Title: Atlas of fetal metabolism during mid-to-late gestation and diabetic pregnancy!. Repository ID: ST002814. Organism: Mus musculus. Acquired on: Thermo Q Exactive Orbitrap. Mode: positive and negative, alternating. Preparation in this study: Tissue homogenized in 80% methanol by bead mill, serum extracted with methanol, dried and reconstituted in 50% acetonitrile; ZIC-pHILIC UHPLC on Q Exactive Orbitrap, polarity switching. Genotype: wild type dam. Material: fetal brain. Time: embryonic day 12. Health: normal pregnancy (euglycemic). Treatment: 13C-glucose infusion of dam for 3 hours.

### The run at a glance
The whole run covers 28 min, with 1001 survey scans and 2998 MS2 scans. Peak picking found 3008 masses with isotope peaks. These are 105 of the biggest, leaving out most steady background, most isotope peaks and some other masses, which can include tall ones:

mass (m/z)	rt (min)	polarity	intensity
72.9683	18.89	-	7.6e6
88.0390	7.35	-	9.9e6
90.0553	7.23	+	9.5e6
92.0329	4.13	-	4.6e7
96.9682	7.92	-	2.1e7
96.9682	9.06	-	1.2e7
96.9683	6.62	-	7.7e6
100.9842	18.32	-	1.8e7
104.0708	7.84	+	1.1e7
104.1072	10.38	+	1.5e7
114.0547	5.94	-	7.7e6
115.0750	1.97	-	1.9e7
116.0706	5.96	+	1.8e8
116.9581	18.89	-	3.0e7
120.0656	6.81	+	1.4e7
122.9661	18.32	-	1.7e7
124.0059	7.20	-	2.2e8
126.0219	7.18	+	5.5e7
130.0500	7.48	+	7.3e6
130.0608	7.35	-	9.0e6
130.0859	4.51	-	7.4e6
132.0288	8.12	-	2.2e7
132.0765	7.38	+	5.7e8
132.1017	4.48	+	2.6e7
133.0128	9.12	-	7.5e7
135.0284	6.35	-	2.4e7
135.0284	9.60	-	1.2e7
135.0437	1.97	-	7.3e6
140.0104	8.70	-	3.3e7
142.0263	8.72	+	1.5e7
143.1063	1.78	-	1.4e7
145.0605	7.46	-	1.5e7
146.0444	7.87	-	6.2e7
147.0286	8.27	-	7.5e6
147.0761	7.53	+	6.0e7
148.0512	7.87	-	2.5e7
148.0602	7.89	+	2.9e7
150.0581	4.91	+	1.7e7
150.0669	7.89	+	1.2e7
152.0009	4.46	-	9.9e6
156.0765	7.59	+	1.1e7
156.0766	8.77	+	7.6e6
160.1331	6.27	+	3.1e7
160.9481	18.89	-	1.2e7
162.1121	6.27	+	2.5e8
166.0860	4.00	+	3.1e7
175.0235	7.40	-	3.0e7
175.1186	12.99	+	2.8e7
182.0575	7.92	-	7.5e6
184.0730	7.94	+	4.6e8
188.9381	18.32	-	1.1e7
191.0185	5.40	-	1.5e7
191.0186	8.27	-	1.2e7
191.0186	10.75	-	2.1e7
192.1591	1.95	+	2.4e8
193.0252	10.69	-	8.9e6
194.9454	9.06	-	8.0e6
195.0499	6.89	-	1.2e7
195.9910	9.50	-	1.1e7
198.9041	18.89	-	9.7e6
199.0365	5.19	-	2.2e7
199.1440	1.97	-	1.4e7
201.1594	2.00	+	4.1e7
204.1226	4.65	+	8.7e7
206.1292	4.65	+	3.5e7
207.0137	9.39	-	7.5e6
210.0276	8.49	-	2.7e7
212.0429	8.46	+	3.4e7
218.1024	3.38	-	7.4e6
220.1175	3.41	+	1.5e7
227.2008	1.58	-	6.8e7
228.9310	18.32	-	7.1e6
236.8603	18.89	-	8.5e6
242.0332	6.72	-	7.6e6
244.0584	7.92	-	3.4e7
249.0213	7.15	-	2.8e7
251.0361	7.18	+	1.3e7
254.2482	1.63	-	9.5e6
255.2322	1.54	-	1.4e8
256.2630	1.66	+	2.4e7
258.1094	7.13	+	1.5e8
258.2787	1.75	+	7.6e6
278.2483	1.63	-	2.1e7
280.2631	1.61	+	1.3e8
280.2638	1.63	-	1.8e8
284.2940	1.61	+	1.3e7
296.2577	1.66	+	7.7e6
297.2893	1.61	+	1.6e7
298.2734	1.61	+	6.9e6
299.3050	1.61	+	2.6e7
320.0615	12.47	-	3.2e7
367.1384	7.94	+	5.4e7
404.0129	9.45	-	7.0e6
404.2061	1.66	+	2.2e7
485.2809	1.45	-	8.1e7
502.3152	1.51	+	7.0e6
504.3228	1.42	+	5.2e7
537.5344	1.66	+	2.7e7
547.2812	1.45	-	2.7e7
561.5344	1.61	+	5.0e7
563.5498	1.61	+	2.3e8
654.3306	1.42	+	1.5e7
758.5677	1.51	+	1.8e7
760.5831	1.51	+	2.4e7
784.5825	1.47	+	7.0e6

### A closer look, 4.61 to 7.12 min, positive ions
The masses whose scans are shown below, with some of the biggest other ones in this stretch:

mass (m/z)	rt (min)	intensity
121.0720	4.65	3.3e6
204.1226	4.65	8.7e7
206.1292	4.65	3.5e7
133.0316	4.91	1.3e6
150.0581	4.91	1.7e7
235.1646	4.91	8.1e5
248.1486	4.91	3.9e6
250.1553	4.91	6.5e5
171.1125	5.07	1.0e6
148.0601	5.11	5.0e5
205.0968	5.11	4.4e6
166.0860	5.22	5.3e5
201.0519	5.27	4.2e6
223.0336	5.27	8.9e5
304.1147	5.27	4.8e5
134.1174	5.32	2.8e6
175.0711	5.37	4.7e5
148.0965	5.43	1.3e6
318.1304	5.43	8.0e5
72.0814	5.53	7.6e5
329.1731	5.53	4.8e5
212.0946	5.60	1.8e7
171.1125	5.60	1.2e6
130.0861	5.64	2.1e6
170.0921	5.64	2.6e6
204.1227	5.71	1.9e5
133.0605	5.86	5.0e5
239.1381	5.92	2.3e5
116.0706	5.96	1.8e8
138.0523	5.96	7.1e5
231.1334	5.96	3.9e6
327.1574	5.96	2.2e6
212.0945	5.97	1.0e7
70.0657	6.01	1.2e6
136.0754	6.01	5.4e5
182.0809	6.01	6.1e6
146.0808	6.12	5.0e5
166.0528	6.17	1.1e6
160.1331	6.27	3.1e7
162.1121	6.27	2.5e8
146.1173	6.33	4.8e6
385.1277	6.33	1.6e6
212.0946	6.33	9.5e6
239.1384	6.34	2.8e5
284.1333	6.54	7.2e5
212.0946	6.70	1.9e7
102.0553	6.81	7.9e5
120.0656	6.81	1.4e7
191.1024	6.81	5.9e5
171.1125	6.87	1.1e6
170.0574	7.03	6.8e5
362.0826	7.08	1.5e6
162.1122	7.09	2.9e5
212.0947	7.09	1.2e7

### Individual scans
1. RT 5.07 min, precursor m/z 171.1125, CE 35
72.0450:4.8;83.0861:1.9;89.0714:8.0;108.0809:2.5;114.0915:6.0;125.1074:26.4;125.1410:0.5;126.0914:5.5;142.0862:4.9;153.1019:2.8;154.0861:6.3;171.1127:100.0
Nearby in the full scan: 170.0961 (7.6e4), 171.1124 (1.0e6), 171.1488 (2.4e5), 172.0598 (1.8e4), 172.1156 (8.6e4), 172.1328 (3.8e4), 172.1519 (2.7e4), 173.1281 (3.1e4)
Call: Composition C8H15N2O2+; not identified further. (p = 0.99).
Peaks: 72.0450: C3H6NO+ loss of C5H9NO; 83.0861: C6H11+ loss of C2H4N2O2; 89.0714: C3H9N2O+ loss of C5H6O; 108.0809: C7H10N+ loss of CH5NO2; 114.0915: C6H12NO+ loss of C2H3NO; 125.1074: C7H13N2+ loss of CH2O2; 126.0914: C7H12NO+ loss of CH3NO; 142.0862: C7H12NO2+ loss of CH3N; 153.1019: C8H13N2O+ loss of H2O; 154.0861: C8H12NO2+ loss of NH3; 171.1127: precursor
Possible structures for C8H14N2O2 [M+H]+ (probability): 1,5-diazecane-2,6-dione, O=C1CCCCNC(=O)CCN1, p=10%; something else, p=90%

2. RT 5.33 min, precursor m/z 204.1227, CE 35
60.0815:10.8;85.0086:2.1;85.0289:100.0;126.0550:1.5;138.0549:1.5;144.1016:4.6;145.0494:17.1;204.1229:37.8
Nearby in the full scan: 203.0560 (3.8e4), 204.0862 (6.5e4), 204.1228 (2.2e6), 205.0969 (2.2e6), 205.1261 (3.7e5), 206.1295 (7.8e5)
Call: Composition C9H18NO4+; not identified further. (p = 1.00). Likely class: Carboxylic acids and derivatives.
Peaks: 60.0815: C3H10N+ loss of C6H8O4; 85.0289: C4H5O2+ loss of C5H13NO2; 144.1016: C7H14NO2+ loss of C2H4O2; 145.0494: C6H9O4+ loss of C3H9N; 204.1229: precursor

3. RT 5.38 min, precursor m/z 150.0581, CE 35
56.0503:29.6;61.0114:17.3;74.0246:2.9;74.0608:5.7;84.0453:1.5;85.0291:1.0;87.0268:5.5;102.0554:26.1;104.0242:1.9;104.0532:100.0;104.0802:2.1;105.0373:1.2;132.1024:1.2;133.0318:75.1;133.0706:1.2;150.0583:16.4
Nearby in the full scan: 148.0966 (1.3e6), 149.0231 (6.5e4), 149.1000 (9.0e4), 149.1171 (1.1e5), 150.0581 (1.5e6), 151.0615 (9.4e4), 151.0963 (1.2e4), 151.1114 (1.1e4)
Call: C5H11NO2S, seen as [M+H]+. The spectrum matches Methionine, CSCCC(N)C(=O)O (MSI level 2).
Peaks: 56.0503: C3H6N+ loss of C2H6O2S; 61.0114: C2H5S+ loss of C3H7NO2; 74.0246: C2H4NO2+ loss of C3H8S; 74.0608: C3H8NO+ loss of C2H4OS; 84.0453: C4H6NO+; 85.0291: C4H5O2+; 87.0268: C4H7S+ loss of CH5NO2; 102.0554: C4H8NO2+ loss of CH4S; 104.0532: C4H10NS+ loss of CH2O2; 105.0373: C4H9OS+ loss of CH3NO; 133.0318: C5H9O2S+ loss of NH3; 150.0583: precursor

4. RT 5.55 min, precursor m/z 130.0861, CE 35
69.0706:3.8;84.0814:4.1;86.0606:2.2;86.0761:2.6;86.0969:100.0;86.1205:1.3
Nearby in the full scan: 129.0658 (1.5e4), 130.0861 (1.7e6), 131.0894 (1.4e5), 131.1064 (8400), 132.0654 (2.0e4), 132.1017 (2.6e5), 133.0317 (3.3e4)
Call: Composition C6H12NO2+; not identified further. (p = 1.00).
Peaks: 84.0814: C5H10N+ loss of CH2O2; 86.0969: C5H12N+ loss of CO2

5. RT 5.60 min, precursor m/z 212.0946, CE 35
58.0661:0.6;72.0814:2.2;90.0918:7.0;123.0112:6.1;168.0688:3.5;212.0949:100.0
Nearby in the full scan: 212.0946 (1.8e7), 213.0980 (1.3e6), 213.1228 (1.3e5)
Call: Composition C7H18NO4S+; not identified further. (p = 1.00).
Peaks: 58.0661: C3H8N+ loss of C4H10O4S; 72.0814: C4H10N+ loss of C3H8O4S; 90.0918: C4H12NO+ loss of C3H6O3S; 123.0112: C3H7O3S+ loss of C4H11NO; 168.0688: C5H14NO3S+ loss of C2H4O; 212.0949: precursor

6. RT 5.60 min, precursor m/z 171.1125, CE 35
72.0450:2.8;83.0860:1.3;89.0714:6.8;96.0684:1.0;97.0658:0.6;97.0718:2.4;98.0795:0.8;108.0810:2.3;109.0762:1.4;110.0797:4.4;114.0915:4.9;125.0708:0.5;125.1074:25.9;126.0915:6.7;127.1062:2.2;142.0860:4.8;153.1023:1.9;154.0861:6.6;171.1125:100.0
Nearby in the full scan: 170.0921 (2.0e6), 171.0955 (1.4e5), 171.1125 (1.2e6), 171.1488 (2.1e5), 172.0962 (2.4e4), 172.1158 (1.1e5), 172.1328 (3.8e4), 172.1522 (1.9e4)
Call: Composition C8H15N2O2+; not identified further. (p = 0.99).
Peaks: 72.0450: C3H6NO+ loss of C5H9NO; 83.0860: C6H11+ loss of C2H4N2O2; 89.0714: C3H9N2O+ loss of C5H6O; 108.0810: C7H10N+ loss of CH5NO2; 109.0762: C6H9N2+ loss of C2H6O2; 114.0915: C6H12NO+ loss of C2H3NO; 125.1074: C7H13N2+ loss of CH2O2; 126.0915: C7H12NO+ loss of CH3NO; 142.0860: C7H12NO2+ loss of CH3N; 153.1023: C8H13N2O+ loss of H2O; 154.0861: C8H12NO2+ loss of NH3; 171.1125: precursor
Possible structures for C8H14N2O2 [M+H]+ (probability): 1,5-diazecane-2,6-dione, O=C1CCCCNC(=O)CCN1, p=10%; something else, p=90%

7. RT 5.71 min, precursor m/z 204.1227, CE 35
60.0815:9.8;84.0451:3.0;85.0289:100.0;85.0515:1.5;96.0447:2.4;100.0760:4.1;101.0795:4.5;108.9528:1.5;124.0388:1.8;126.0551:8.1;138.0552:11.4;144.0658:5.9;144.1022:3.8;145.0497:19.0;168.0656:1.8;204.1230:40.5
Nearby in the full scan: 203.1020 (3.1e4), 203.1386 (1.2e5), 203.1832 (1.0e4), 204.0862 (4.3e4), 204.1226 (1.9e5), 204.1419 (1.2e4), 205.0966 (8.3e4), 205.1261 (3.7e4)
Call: Composition C9H18NO4+; not identified further. (p = 1.00). Likely class: Fatty Acyls.
Peaks: 60.0815: C3H10N+ loss of C6H8O4; 85.0289: C4H5O2+ loss of C5H13NO2; 100.0760: C5H10NO+ loss of C4H8O3; 126.0551: C6H8NO2+; 138.0552: C7H8NO2+; 144.0658: C6H10NO3+ loss of C3H8O; 145.0497: C6H9O4+ loss of C3H9N; 204.1230: precursor

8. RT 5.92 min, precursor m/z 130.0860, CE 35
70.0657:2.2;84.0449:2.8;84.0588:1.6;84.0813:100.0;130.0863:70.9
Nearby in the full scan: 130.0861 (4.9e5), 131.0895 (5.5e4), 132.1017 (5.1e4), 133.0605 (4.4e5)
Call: Likely formula C6H11NO2 ([M+H]+, ion C6H12NO2+). (p = 0.98).
Peaks: 84.0813: C5H10N+ loss of CH2O2; 130.0863: precursor
Possible structures for C6H11NO2 [M+H]+ (probability): Pipecolic acid, O=C(O)C1CCCCN1, p=31%; something else, p=69%

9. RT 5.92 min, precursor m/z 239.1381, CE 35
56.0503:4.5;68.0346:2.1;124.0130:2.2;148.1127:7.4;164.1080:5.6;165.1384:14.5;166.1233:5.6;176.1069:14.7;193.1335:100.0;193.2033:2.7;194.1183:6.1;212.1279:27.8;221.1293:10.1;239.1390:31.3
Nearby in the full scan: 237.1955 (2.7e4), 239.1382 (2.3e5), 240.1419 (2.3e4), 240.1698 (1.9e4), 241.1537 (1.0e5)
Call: Composition C12H19N2O3+; not identified further. (p = 0.98). Likely class: Carboxylic acids and derivatives.
Peaks: 56.0503: C3H6N+ loss of C9H13NO3; 148.1127: C10H14N+ loss of C2H5NO3; 164.1080: C10H14NO+ loss of C2H5NO2; 165.1384: C10H17N2+ loss of C2H2O3; 166.1233: C10H16NO+ loss of C2H3NO2; 176.1069: C11H14NO+ loss of CH5NO2; 193.1335: C11H17N2O+ loss of CH2O2; 194.1183: C11H16NO2+ loss of CH3NO; 212.1279: C11H18NO3+ loss of HCN; 221.1293: C12H17N2O2+ loss of H2O; 239.1390: precursor
Possible structures for C12H18N2O3 [M+H]+ (probability): O=C(O)C1C2CNCC(C2)C2CCCC(=O)N21, p=4%; 2-amino-6-(2-formyl-5-methylpyrrol-1-yl)hexanoic acid, Cc1ccc(C=O)n1CCCCC(N)C(=O)O (in silico), p=4%; O=C(O)C1CC2(CN1)CC1(CCCC1)NC2=O, p=3%; something else, p=89%

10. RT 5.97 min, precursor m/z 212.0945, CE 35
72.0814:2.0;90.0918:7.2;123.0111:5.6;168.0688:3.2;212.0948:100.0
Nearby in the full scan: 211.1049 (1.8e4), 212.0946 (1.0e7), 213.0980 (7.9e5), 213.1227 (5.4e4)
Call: Composition C7H18NO4S+; not identified further. (p = 1.00).
Peaks: 72.0814: C4H10N+ loss of C3H8O4S; 90.0918: C4H12NO+ loss of C3H6O3S; 123.0111: C3H7O3S+ loss of C4H11NO; 168.0688: C5H14NO3S+ loss of C2H4O; 212.0948: precursor

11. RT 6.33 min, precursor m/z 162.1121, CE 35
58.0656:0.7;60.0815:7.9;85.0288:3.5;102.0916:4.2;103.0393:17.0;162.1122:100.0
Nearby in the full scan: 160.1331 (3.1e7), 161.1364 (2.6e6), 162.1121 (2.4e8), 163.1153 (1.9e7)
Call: Composition C7H16NO3+; not identified further. (p = 1.00).
Peaks: 58.0656: C3H8N+ loss of C4H8O3; 60.0815: C3H10N+ loss of C4H6O3; 85.0288: C4H5O2+; 102.0916: C5H12NO+ loss of C2H4O2; 103.0393: C4H7O3+ loss of C3H9N; 162.1122: precursor

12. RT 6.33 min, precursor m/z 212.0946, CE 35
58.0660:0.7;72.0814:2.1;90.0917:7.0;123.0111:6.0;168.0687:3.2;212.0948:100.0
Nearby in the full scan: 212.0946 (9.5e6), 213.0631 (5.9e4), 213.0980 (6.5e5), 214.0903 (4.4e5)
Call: Composition C7H18NO4S+; not identified further. (p = 1.00).
Peaks: 58.0660: C3H8N+ loss of C4H10O4S; 72.0814: C4H10N+ loss of C3H8O4S; 90.0917: C4H12NO+ loss of C3H6O3S; 123.0111: C3H7O3S+ loss of C4H11NO; 168.0687: C5H14NO3S+ loss of C2H4O; 212.0948: precursor

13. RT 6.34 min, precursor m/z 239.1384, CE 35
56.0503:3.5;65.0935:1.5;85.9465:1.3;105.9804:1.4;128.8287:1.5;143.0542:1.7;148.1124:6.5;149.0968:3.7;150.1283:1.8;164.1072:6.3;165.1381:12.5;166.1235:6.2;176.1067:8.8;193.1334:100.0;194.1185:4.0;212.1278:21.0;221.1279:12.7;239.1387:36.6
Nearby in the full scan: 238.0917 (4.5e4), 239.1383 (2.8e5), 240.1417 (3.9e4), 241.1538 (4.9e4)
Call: Composition C12H19N2O3+; not identified further. (p = 0.98).
Peaks: 148.1124: C10H14N+ loss of C2H5NO3; 164.1072: C10H14NO+ loss of C2H5NO2; 165.1381: C10H17N2+ loss of C2H2O3; 166.1235: C10H16NO+ loss of C2H3NO2; 176.1067: C11H14NO+ loss of CH5NO2; 193.1334: C11H17N2O+ loss of CH2O2; 194.1185: C11H16NO2+ loss of CH3NO; 212.1278: C11H18NO3+ loss of HCN; 221.1279: C12H17N2O2+ loss of H2O; 239.1387: precursor
Possible structures for C12H18N2O3 [M+H]+ (probability): O=C(O)C1C2CNCC(C2)C2CCCC(=O)N21, p=4%; 2-amino-6-(2-formyl-5-methylpyrrol-1-yl)hexanoic acid, Cc1ccc(C=O)n1CCCCC(N)C(=O)O (in silico), p=4%; O=C(O)C1CC2(CN1)CC1(CCCC1)NC2=O, p=3%; something else, p=89%

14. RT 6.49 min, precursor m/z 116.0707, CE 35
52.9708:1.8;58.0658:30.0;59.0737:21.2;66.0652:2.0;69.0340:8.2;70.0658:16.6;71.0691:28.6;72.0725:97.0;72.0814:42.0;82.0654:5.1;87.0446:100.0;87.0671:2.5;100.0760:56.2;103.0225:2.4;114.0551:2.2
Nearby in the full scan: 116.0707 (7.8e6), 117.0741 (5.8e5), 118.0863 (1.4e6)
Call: Likely formula C5H9NO2 ([M+H]+, ion C5H10NO2+). (p = 0.96).
Peaks: 58.0658: C3H8N+ loss of C2H2O2; 69.0340: C4H5O+ loss of CH5NO; 70.0658: C4H8N+ loss of CH2O2; 72.0814: C4H10N+ loss of CO2; 87.0446: C4H7O2+ loss of CH3N
Possible structures for C5H9NO2 [M+H]+ (probability): Proline, O=C(O)C1CCCN1, p=38%; something else, p=62%

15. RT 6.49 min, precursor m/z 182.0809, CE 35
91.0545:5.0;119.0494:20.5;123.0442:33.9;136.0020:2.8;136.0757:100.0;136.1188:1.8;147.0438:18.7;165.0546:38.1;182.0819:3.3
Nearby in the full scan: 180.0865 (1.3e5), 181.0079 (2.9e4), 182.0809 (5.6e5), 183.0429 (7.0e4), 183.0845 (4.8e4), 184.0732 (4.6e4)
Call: Level 2: Tyrosine | C9H11NO3 | [M+H]+ | NC(Cc1ccc(O)cc1)C(=O)O.
Peaks: 91.0545: C7H7+ loss of C2H5NO3; 119.0494: C8H7O+ loss of CH5NO2; 123.0442: C7H7O2+ loss of C2H5NO; 136.0757: C8H10NO+ loss of CH2O2; 147.0438: C9H7O2+ loss of H2O + NH3; 165.0546: C9H9O3+ loss of NH3; 182.0819: precursor

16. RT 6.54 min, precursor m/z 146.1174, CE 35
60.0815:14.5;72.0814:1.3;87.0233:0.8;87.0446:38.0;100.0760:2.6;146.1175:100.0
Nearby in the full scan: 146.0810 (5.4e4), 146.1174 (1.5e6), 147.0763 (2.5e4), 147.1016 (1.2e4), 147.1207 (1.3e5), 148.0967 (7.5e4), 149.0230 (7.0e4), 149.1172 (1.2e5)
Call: Composition C7H16NO2+; not identified further. (p = 1.00).
Peaks: 60.0815: C3H10N+ loss of C4H6O2; 87.0446: C4H7O2+ loss of C3H9N; 100.0760: C5H10NO+ loss of C2H6O; 146.1175: precursor

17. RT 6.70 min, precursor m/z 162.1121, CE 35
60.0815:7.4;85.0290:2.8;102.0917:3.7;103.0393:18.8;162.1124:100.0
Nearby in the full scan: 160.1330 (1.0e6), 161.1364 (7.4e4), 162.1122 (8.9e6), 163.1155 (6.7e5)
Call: Composition C7H16NO3+; not identified further. (p = 1.00).
Peaks: 60.0815: C3H10N+ loss of C4H6O3; 85.0290: C4H5O2+; 102.0917: C5H12NO+ loss of C2H4O2; 103.0393: C4H7O3+ loss of C3H9N; 162.1124: precursor

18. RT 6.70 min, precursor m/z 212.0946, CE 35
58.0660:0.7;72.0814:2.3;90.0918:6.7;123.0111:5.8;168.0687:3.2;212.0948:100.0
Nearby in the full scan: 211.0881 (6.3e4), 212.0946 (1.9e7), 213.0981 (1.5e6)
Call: Composition C7H18NO4S+; not identified further. (p = 1.00).
Peaks: 58.0660: C3H8N+ loss of C4H10O4S; 72.0814: C4H10N+ loss of C3H8O4S; 90.0918: C4H12NO+ loss of C3H6O3S; 123.0111: C3H7O3S+ loss of C4H11NO; 168.0687: C5H14NO3S+ loss of C2H4O; 212.0948: precursor

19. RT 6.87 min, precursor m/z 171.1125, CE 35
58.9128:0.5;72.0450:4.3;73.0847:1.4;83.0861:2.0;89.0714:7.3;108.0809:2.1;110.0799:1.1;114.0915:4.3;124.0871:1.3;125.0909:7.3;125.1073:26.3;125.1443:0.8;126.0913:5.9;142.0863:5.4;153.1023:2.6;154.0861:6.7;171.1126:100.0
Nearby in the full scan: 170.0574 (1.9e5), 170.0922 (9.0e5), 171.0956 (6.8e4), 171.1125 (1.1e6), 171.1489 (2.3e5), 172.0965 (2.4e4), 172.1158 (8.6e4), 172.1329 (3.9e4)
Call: Composition C8H15N2O2+; not identified further. (p = 0.99).
Peaks: 72.0450: C3H6NO+ loss of C5H9NO; 83.0861: C6H11+ loss of C2H4N2O2; 89.0714: C3H9N2O+ loss of C5H6O; 108.0809: C7H10N+ loss of CH5NO2; 114.0915: C6H12NO+ loss of C2H3NO; 125.1073: C7H13N2+ loss of CH2O2; 126.0913: C7H12NO+ loss of CH3NO; 142.0863: C7H12NO2+ loss of CH3N; 153.1023: C8H13N2O+ loss of H2O; 154.0861: C8H12NO2+ loss of NH3; 171.1126: precursor
Possible structures for C8H14N2O2 [M+H]+ (probability): 1,5-diazecane-2,6-dione, O=C1CCCCNC(=O)CCN1, p=10%; something else, p=90%

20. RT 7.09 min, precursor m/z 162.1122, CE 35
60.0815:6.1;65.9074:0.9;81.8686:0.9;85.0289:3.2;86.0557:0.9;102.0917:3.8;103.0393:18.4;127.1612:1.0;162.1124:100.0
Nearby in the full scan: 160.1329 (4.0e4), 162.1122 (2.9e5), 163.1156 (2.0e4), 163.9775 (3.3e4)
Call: Composition C7H16NO3+; not identified further. (p = 1.00).
Peaks: 60.0815: C3H10N+ loss of C4H6O3; 85.0289: C4H5O2+; 102.0917: C5H12NO+ loss of C2H4O2; 103.0393: C4H7O3+ loss of C3H9N; 162.1124: precursor

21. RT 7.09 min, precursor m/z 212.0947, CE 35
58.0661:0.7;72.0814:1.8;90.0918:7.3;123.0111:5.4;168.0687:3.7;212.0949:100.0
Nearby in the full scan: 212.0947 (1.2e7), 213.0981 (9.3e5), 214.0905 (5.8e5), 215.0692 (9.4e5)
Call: Composition C7H18NO4S+; not identified further. (p = 1.00).
Peaks: 58.0661: C3H8N+ loss of C4H10O4S; 72.0814: C4H10N+ loss of C3H8O4S; 90.0918: C4H12NO+ loss of C3H6O3S; 123.0111: C3H7O3S+ loss of C4H11NO; 168.0687: C5H14NO3S+ loss of C2H4O; 212.0949: precursor

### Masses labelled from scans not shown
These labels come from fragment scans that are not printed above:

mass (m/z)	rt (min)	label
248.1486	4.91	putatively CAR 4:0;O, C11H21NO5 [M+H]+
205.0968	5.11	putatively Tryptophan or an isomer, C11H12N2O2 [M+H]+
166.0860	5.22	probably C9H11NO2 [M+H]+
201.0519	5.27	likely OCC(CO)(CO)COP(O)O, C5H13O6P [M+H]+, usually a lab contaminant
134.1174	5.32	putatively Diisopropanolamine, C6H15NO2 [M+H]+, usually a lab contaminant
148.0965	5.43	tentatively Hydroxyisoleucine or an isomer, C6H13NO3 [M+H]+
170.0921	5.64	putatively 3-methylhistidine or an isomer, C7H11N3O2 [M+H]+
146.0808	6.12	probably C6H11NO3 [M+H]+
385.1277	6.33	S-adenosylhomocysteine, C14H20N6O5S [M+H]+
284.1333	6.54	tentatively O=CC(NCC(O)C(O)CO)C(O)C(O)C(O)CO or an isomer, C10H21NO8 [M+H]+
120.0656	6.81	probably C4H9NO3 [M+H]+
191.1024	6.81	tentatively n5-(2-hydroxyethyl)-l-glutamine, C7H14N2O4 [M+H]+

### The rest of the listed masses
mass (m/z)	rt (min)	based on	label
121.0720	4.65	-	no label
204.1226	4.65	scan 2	C9H18NO4+
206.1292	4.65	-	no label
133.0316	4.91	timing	probably [M+H-NH3]+ of the molecule that gives 150.0581 (putatively Methionine)
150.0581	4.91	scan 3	putatively Methionine, C5H11NO2S [M+H]+
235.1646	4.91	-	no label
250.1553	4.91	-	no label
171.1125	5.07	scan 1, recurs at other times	C8H15N2O2+ (perhaps background, or a peak's tail)
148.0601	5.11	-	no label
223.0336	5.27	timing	probably [M+Na]+ of the molecule that gives 201.0519 (likely OCC(CO)(CO)COP(O)O), usually a lab contaminant
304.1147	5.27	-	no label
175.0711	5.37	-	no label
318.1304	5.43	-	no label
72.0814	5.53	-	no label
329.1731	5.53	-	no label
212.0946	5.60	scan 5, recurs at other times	C7H18NO4S+ (perhaps background, or a peak's tail)
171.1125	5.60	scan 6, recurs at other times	C8H15N2O2+ (perhaps background, or a peak's tail)
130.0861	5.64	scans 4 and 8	probably C6H11NO2 [M+H]+
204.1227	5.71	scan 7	C9H18NO4+
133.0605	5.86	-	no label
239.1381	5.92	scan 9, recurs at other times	C12H19N2O3+ (perhaps background, or a peak's tail)
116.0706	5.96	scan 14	probably C5H9NO2 [M+H]+
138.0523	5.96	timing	probably [M+Na]+ of the molecule that gives 116.0706 (C5H9NO2)
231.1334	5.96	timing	probably [2M+H]+ of the molecule that gives 116.0706 (C5H9NO2)
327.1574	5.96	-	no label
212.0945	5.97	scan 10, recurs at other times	C7H18NO4S+ (perhaps background, or a peak's tail)
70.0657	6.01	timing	probably an in-source fragment of the molecule that gives 116.0706 (C5H9NO2)
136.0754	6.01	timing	probably an in-source fragment of the molecule that gives 182.0809 (putatively Tyrosine)
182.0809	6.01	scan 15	putatively Tyrosine, C9H11NO3 [M+H]+
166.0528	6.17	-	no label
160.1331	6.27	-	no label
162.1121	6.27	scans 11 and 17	C7H16NO3+
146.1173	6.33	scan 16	C7H16NO2+
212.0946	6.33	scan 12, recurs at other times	C7H18NO4S+ (perhaps background, or a peak's tail)
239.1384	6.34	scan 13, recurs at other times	C12H19N2O3+ (perhaps background, or a peak's tail)
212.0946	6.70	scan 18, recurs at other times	C7H18NO4S+ (perhaps background, or a peak's tail)
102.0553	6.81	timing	probably [M+H-H2O]+ of the molecule that gives 120.0656 (C4H9NO3)
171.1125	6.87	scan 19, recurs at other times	C8H15N2O2+ (perhaps background, or a peak's tail)
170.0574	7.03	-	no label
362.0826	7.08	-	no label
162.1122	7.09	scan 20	C7H16NO3+
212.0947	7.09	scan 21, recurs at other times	C7H18NO4S+ (perhaps background, or a peak's tail)

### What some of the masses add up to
- At 4.91 min, 2 masses probably come from one molecule, putatively Methionine (C5H11NO2S): 150.0581 [M+H]+ and 133.0316 [M+H-NH3]+.
- At 5.27 min, 2 masses probably come from one molecule, likely OCC(CO)(CO)COP(O)O (C5H13O6P), usually a lab contaminant: 201.0519 [M+H]+ and 223.0336 [M+Na]+.
- At 5.96 min, 4 masses probably come from one molecule, C5H9NO2: 116.0706 [M+H]+, 138.0523 [M+Na]+, 231.1334 [2M+H]+ and 70.0657 fragment.
- At 6.01 min, 2 masses probably come from one molecule, putatively Tyrosine (C9H11NO3): 182.0809 [M+H]+ and 136.0754 fragment.
- At 6.81 min, 2 masses probably come from one molecule, C4H9NO3: 120.0656 [M+H]+ and 102.0553 [M+H-H2O]+.